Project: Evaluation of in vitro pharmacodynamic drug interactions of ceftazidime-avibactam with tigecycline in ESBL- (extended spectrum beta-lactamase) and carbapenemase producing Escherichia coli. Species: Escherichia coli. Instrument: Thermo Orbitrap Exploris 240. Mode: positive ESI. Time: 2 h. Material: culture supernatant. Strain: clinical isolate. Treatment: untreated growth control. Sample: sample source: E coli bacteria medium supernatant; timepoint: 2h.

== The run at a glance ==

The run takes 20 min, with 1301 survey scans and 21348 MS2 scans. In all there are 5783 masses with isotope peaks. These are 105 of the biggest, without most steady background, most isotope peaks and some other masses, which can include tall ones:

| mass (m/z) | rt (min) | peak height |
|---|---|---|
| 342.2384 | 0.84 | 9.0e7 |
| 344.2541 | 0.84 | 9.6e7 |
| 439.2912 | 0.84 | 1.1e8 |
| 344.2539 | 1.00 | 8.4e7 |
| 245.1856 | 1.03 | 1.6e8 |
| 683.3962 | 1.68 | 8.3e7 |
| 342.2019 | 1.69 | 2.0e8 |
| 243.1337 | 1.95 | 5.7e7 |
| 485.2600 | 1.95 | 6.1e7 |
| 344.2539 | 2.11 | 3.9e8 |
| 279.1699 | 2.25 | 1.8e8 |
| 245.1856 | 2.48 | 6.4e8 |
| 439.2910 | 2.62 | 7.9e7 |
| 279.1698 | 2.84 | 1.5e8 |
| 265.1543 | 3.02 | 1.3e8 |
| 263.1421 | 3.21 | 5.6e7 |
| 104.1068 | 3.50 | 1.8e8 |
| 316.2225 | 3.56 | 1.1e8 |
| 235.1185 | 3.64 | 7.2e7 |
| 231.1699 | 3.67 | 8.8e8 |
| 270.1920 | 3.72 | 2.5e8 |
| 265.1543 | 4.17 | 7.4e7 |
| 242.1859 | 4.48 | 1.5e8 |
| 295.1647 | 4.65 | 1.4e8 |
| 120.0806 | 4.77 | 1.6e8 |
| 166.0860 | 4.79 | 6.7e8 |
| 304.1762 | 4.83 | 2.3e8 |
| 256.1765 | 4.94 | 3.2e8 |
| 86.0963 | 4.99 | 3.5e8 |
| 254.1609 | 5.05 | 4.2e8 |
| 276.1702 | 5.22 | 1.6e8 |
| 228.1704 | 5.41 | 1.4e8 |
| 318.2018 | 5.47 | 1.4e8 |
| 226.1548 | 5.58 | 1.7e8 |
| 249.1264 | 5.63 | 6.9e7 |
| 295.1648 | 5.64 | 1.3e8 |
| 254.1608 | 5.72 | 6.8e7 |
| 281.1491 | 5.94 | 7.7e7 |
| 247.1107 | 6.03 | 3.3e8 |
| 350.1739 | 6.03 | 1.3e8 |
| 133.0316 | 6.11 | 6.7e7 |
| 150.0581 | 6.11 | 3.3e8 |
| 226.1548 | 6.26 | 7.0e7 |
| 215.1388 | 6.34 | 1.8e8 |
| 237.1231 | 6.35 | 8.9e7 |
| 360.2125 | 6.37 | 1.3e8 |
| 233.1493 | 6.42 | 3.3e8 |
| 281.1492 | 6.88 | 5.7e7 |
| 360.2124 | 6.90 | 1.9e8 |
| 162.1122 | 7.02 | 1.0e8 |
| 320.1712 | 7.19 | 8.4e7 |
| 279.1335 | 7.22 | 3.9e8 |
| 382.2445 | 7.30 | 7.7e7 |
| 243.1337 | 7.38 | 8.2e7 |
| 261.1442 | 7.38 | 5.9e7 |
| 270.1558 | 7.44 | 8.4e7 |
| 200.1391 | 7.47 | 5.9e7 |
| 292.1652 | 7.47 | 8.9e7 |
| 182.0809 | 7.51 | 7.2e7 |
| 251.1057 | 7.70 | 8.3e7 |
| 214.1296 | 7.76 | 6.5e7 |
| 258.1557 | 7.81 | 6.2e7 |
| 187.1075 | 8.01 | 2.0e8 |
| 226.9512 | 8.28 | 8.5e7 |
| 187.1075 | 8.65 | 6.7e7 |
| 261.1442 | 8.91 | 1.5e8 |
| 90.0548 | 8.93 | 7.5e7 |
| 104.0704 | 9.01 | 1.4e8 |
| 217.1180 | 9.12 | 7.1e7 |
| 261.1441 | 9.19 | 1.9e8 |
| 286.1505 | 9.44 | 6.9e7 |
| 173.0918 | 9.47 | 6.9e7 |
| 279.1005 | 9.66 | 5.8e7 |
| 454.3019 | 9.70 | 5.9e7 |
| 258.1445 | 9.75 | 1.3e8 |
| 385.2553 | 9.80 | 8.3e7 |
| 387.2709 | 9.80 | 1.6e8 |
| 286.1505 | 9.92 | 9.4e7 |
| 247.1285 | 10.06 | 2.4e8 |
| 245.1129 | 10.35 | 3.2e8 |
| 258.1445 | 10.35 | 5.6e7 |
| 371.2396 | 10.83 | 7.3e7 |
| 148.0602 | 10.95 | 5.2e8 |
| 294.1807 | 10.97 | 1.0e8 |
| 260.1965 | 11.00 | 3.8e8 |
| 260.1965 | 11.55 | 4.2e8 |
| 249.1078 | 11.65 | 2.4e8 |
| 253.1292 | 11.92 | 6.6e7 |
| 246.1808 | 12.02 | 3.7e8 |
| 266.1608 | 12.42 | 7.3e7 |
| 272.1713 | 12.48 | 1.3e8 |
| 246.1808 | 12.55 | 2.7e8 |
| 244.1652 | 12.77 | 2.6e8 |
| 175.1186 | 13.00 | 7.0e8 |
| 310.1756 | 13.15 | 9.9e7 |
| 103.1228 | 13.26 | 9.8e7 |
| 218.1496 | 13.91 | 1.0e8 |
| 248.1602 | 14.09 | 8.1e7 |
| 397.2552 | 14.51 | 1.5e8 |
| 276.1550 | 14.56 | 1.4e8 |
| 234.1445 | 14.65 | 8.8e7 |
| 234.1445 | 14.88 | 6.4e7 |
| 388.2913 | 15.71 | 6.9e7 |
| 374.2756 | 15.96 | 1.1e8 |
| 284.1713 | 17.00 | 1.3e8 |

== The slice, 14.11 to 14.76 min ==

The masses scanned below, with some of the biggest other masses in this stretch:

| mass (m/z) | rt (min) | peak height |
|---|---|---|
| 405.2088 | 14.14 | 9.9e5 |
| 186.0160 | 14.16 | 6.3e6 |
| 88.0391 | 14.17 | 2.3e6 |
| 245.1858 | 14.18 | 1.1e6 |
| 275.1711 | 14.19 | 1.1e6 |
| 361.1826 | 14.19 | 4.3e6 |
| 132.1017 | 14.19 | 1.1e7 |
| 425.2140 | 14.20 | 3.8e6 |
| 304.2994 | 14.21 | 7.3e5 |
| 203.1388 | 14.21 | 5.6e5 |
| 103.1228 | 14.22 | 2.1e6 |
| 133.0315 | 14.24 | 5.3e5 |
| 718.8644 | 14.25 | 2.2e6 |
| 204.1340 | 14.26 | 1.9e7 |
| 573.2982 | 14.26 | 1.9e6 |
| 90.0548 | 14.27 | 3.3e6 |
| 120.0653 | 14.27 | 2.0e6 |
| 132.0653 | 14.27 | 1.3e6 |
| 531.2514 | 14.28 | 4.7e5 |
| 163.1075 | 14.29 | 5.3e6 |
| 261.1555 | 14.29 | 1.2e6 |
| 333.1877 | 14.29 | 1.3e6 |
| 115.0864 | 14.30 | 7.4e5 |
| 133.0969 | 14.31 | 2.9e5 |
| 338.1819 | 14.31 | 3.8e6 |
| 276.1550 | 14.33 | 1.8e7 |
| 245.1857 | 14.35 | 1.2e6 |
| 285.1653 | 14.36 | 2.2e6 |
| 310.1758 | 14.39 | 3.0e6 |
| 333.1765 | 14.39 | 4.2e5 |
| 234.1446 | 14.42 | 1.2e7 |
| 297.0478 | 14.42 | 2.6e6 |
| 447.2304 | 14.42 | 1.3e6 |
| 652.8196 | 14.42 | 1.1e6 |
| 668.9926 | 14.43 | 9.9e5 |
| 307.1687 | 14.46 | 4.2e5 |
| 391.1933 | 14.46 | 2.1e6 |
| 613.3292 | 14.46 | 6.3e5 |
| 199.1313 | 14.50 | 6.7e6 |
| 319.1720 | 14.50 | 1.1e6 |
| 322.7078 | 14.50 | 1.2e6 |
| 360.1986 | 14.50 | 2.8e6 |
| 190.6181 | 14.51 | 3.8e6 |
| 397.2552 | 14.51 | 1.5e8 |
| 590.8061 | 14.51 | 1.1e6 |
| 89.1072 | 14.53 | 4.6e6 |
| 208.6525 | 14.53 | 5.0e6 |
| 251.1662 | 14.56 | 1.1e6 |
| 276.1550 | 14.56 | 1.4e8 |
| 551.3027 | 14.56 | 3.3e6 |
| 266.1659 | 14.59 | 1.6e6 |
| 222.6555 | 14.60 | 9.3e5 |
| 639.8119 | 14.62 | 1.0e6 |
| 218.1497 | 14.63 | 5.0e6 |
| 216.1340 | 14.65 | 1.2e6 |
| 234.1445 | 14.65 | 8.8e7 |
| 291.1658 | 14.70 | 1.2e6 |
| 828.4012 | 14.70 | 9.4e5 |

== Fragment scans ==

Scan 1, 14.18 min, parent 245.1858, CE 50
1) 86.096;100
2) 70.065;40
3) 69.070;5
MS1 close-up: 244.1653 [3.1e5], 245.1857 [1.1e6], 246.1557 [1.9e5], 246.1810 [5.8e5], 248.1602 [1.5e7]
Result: Tentatively H-Leu-Ile-OH, CCC(C)C(NC(=O)C(N)CC(C)C)C(=O)O or a related isomer (C12H24N2O3, [M+H]+). Estimated probability 0.58.

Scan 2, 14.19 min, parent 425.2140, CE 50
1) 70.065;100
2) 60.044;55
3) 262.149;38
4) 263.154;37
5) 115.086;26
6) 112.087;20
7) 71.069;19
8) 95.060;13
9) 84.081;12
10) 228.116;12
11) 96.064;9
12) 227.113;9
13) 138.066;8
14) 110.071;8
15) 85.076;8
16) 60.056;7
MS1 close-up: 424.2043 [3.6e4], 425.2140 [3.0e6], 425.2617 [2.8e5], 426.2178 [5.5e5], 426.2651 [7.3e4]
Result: Tentatively Ser-Arg-Tyr, NC(N)=NCCCC(NC(=O)C(N)CO)C(=O)NC(Cc1ccc(O)cc1)C(=O)O or a related isomer (C18H28N6O6, [M+H]+). Estimated probability 0.52. Likely class: Polypeptides.
Ranked candidates for C18H28N6O6 [M+H]+:
  Ser-Arg-Tyr, NC(N)=NCCCC(NC(=O)C(N)CO)C(=O)NC(Cc1ccc(O)cc1)C(=O)O: 41%
  none of these: 59%

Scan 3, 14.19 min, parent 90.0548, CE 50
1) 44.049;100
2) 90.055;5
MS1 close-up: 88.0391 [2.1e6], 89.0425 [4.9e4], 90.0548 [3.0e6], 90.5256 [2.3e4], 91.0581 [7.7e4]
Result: Mass differences fit CH2O2 to 44.049. Tentatively Alanine, CC(N)C(=O)O (C3H7NO2, [M+H]+). Estimated probability 0.51.
Ranked candidates for C3H7NO2 [M+H]+:
  Alanine, CC(N)C(=O)O: 51%
  Sarcosine, CNCC(=O)O: 13%
  none of these: 36%

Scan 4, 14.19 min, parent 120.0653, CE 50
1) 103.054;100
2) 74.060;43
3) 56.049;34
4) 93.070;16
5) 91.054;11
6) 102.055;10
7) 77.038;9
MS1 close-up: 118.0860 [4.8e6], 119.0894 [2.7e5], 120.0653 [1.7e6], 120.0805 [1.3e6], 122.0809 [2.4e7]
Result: Mass differences fit CH2O2 to 74.060, CH2O2 + H2O to 56.049. Ion formula C4H10NO3+; adduct and structure open.

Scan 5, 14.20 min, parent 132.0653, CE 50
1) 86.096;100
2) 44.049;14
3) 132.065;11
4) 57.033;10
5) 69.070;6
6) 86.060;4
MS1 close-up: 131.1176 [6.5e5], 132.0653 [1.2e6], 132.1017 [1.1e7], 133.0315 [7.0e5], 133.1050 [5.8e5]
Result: Ion formula C5H10NO3+; adduct and structure open. Much of the strong signal is not assigned to this ion. The spectrum may be mixed.

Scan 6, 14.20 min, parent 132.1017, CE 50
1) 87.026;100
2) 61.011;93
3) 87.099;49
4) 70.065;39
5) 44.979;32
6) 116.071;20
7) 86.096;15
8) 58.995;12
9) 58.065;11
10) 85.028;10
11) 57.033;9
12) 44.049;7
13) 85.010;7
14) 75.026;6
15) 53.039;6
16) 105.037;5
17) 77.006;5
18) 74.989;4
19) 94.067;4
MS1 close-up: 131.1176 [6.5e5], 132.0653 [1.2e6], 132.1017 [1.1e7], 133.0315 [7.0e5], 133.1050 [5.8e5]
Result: Mass differences fit CH2O2 to 86.096. C6H14NO2+; most likely C6H13NO2 as [M+H]+. No structure assigned. Much of the strong signal is not assigned to this ion.

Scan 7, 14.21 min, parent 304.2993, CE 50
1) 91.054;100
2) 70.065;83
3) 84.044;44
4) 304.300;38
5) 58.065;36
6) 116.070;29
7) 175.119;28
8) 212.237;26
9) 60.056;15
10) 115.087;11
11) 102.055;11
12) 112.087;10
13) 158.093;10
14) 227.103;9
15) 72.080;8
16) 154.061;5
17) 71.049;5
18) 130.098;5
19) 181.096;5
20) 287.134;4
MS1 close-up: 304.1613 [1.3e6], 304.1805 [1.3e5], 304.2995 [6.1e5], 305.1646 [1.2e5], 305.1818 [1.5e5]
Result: Tentatively Benzododecinium, CCCCCCCCCCCC[N+](C)(C)Cc1ccccc1 or a related isomer (C21H38N, [M]+). Estimated probability 0.59. The spectrum may be mixed.

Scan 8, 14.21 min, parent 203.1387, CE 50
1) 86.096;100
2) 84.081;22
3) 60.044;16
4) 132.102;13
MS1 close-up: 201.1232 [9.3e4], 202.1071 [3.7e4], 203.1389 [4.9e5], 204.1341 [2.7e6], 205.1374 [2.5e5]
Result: C9H19N2O3+; most likely C9H18N2O3 as [M+H]+. No structure assigned. Estimated probability 0.78.

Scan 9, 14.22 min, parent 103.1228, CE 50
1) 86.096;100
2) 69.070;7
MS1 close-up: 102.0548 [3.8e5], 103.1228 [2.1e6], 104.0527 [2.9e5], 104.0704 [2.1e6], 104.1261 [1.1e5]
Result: Mass differences fit NH3 to 86.096. [M+H]+ of C5H14N2, probably Cadaverine, NCCCCCN. Estimated probability 0.86.
Ranked candidates for C5H14N2 [M+H]+:
  Cadaverine, NCCCCCN: 86%
  none of these: 14%

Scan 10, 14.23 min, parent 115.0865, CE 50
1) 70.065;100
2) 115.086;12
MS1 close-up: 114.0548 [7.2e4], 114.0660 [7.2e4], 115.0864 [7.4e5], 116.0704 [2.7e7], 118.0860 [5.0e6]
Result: Mass differences fit CH3NO to 70.065. Ion formula C5H11N2O+; adduct and structure open. Estimated probability 1.00.

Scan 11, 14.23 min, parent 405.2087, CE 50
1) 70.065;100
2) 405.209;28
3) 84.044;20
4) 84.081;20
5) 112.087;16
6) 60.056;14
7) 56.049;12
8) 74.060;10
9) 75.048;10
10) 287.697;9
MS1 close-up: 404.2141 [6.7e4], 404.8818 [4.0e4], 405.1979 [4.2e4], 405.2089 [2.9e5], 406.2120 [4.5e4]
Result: Tentatively Arg-Thr-Glu, CC(O)C(NC(=O)C(N)CCCN=C(N)N)C(=O)NC(CCC(=O)O)C(=O)O or a related isomer (C15H28N6O7, [M+H]+). Estimated probability 0.52.

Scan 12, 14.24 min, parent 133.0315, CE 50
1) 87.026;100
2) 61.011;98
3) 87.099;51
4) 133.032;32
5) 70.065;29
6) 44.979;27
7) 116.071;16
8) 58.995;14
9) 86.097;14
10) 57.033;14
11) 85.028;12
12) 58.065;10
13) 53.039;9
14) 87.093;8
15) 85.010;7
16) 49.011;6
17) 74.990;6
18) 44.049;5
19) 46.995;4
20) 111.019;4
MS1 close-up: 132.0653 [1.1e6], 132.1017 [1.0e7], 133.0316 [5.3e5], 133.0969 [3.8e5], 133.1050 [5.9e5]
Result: Mass differences fit CH2O2 to 87.026. Small ions: 85.028 C4H5O2+, 57.033 C3H5O+, 53.039 C4H5+. No confident formula. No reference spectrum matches. The spectrum may be mixed.

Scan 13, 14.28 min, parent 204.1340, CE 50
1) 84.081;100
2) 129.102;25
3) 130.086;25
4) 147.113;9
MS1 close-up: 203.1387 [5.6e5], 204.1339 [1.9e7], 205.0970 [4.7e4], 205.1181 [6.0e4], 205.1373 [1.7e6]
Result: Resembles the [M+H]+ spectrum of N2-Formyl Lysine (NCCCCC(N=CO)C(=O)O, m/z 175.1077); the precursor differs by +CH3N. Ion C8H18N3O3+, neutral C8H17N3O3.

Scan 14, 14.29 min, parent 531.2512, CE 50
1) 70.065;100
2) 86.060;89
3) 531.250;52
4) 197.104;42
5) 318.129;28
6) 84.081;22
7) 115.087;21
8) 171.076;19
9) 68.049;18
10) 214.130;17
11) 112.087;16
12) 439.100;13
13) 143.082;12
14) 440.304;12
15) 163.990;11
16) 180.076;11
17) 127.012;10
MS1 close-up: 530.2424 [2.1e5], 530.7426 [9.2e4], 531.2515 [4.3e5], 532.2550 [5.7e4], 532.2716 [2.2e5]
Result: C20H35N8O9+; most likely C20H34N8O9 as [M+H]+. No structure assigned. Estimated probability 0.97.

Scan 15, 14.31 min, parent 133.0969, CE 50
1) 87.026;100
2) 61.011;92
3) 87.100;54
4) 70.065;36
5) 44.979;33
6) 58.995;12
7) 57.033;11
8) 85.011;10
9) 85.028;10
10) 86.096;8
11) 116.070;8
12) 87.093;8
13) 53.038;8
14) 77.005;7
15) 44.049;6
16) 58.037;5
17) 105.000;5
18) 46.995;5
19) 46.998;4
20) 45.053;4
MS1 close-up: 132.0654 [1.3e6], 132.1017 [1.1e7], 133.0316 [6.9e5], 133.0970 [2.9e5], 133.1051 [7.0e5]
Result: C5H13N2O2+; most likely C5H12N2O2 as [M+H]+. No structure assigned. Much of the strong signal is not assigned to this ion. The spectrum may be mixed.

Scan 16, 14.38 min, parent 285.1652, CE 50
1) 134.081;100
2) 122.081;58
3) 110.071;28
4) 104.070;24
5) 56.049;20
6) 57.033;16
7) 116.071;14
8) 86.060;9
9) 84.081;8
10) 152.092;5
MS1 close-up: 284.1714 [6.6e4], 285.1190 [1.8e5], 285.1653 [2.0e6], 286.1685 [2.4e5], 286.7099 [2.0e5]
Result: C10H25N2O7+; most likely C10H24N2O7 as [M+H]+. No structure assigned. Estimated probability 0.81.
Ranked candidates for C10H24N2O7 [M+H]+:
  OCC(CO)(CO)NCOCNC(CO)(CO)CO (in silico): 13%
  none of these: 87%

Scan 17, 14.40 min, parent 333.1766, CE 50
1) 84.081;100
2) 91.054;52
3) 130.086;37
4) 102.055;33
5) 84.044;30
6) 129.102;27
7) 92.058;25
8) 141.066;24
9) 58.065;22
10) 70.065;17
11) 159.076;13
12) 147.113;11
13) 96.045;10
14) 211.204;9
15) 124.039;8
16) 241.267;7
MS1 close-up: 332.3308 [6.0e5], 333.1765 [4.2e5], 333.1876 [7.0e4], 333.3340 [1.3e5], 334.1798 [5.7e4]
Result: C13H25N4O6+; most likely C13H24N4O6 as [M+H]+. No structure assigned. Estimated probability 0.99. Likely class: Polypeptides.

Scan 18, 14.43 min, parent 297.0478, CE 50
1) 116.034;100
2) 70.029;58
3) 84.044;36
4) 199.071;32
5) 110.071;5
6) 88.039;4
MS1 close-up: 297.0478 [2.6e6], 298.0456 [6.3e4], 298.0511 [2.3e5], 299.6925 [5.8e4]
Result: Ion formula probably C8H14N2O8P+. Estimated probability 0.59.
Ranked candidates for C8H13N2O8P [M+H]+:
  O=C1CCC(C(=O)NC(COP(=O)(O)O)C(=O)O)N1 (in silico): 16%
  none of these: 84%

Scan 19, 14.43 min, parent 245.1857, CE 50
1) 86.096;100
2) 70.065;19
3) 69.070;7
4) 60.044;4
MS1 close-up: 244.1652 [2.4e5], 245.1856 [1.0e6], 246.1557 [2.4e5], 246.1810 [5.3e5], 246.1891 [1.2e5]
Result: Tentative: H-Leu-Ile-OH (C12H24N2O3, [M+H]+), CCC(C)C(NC(=O)C(N)CC(C)C)C(=O)O, or a close isomer.

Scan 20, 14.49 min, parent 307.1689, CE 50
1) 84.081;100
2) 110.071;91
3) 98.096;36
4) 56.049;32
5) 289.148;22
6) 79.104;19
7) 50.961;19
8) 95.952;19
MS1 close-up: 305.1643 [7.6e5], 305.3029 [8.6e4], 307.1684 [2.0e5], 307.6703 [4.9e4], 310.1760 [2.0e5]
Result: Small ions: 110.071 C5H8N3+, 98.096 C6H12N+, 84.081 C5H10N+, 56.049 C3H6N+. Commonly read as 110.071 (histidine immonium), 84.081 (lysine or pipecolate immonium), though other structures fit. No confident formula. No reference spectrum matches.

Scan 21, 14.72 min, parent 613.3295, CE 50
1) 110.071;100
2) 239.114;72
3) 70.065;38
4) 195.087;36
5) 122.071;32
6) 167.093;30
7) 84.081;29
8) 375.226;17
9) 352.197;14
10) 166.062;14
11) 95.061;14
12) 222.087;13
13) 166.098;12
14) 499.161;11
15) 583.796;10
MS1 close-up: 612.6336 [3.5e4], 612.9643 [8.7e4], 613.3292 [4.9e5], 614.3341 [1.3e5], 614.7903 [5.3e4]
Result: C26H45N8O9+; most likely C26H44N8O9 as [M+H]+. No structure assigned. Estimated probability 0.90.

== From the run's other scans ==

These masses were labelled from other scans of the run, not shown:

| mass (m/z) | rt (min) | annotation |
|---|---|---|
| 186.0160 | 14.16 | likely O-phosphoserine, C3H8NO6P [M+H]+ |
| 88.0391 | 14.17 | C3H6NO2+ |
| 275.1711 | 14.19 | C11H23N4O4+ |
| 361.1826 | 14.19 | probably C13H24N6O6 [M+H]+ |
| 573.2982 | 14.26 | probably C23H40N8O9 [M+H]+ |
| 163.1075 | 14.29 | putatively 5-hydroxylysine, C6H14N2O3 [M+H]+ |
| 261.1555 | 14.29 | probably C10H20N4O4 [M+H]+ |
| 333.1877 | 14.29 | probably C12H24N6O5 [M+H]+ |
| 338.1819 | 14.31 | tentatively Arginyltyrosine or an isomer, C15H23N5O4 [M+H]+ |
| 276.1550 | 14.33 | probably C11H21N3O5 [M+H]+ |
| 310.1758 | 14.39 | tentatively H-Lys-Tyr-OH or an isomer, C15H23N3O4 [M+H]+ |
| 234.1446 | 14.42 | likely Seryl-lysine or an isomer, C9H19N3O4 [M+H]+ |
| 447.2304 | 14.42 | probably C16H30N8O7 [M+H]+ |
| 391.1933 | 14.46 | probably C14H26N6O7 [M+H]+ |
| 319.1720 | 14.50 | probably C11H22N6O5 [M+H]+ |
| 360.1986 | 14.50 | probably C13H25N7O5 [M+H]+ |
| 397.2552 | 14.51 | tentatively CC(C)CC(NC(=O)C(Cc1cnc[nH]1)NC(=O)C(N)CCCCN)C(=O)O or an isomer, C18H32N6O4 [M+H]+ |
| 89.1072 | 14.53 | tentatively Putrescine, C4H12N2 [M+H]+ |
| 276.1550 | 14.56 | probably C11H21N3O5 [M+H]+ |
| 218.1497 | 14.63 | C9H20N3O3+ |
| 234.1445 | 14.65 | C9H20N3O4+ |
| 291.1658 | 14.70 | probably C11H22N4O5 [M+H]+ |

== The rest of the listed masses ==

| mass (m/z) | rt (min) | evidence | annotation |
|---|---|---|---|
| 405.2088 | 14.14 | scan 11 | tentatively Arg-Thr-Glu or an isomer, C15H28N6O7 [M+H]+ |
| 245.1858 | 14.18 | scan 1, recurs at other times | tentatively H-Leu-Ile-OH or an isomer, C12H24N2O3 [M+H]+ (perhaps background, or a peak's tail) |
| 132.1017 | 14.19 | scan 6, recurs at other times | probably C6H13NO2 [M+H]+ (the spectrum may be mixed) (perhaps background, or a peak's tail) |
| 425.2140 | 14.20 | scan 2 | tentatively Ser-Arg-Tyr or an isomer, C18H28N6O6 [M+H]+ |
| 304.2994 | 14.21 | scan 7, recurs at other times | tentatively Benzododecinium or an isomer, C21H38N [M]+ (the spectrum may be mixed), usually a lab contaminant (perhaps background, or a peak's tail) |
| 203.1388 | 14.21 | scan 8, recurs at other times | probably C9H18N2O3 [M+H]+ (perhaps background, or a peak's tail) |
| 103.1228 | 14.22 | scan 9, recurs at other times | likely Cadaverine, C5H14N2 [M+H]+ (perhaps background, or a peak's tail) |
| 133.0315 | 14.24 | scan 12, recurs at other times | unknown (perhaps background, or a peak's tail) |
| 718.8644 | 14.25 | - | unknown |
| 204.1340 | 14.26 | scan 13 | probably C8H17N3O3 [M+H]+ |
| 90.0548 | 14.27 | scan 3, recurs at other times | tentatively Alanine, C3H7NO2 [M+H]+ (perhaps background, or a peak's tail) |
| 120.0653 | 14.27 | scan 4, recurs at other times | probably C4H10NO3+ (perhaps background, or a peak's tail) |
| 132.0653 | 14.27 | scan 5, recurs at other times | probably C5H10NO3+ (the spectrum may be mixed) (perhaps background, or a peak's tail) |
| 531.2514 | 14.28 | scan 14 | probably C20H34N8O9 [M+H]+ |
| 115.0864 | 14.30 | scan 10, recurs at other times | C5H11N2O+ (perhaps background, or a peak's tail) |
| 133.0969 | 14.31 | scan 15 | probably C5H12N2O2 [M+H]+ (the spectrum may be mixed) |
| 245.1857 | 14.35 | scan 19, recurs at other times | tentatively H-Leu-Ile-OH or an isomer, C12H24N2O3 [M+H]+ (perhaps background, or a peak's tail) |
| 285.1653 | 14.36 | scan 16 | probably C10H24N2O7 [M+H]+ |
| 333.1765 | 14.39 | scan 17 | probably C13H24N4O6 [M+H]+ |
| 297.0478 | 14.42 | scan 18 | tentatively C8H14N2O8P+ |
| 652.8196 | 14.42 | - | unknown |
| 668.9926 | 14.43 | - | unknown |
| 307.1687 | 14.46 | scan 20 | unknown |
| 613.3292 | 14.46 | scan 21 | probably C26H44N8O9 [M+H]+ |
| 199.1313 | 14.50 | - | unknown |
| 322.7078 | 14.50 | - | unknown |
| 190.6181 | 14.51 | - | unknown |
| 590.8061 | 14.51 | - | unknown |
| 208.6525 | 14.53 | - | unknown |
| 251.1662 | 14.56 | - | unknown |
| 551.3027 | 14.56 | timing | probably [2M+H]+ of the molecule that gives 276.1550 (C11H21N3O5) |
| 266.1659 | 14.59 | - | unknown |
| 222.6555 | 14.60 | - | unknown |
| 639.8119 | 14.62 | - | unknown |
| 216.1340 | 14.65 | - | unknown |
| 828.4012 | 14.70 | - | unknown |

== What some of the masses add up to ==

- At 14.56 min, 2 masses probably come from one molecule, C11H21N3O5: 276.1550 [M+H]+ and 551.3027 [2M+H]+.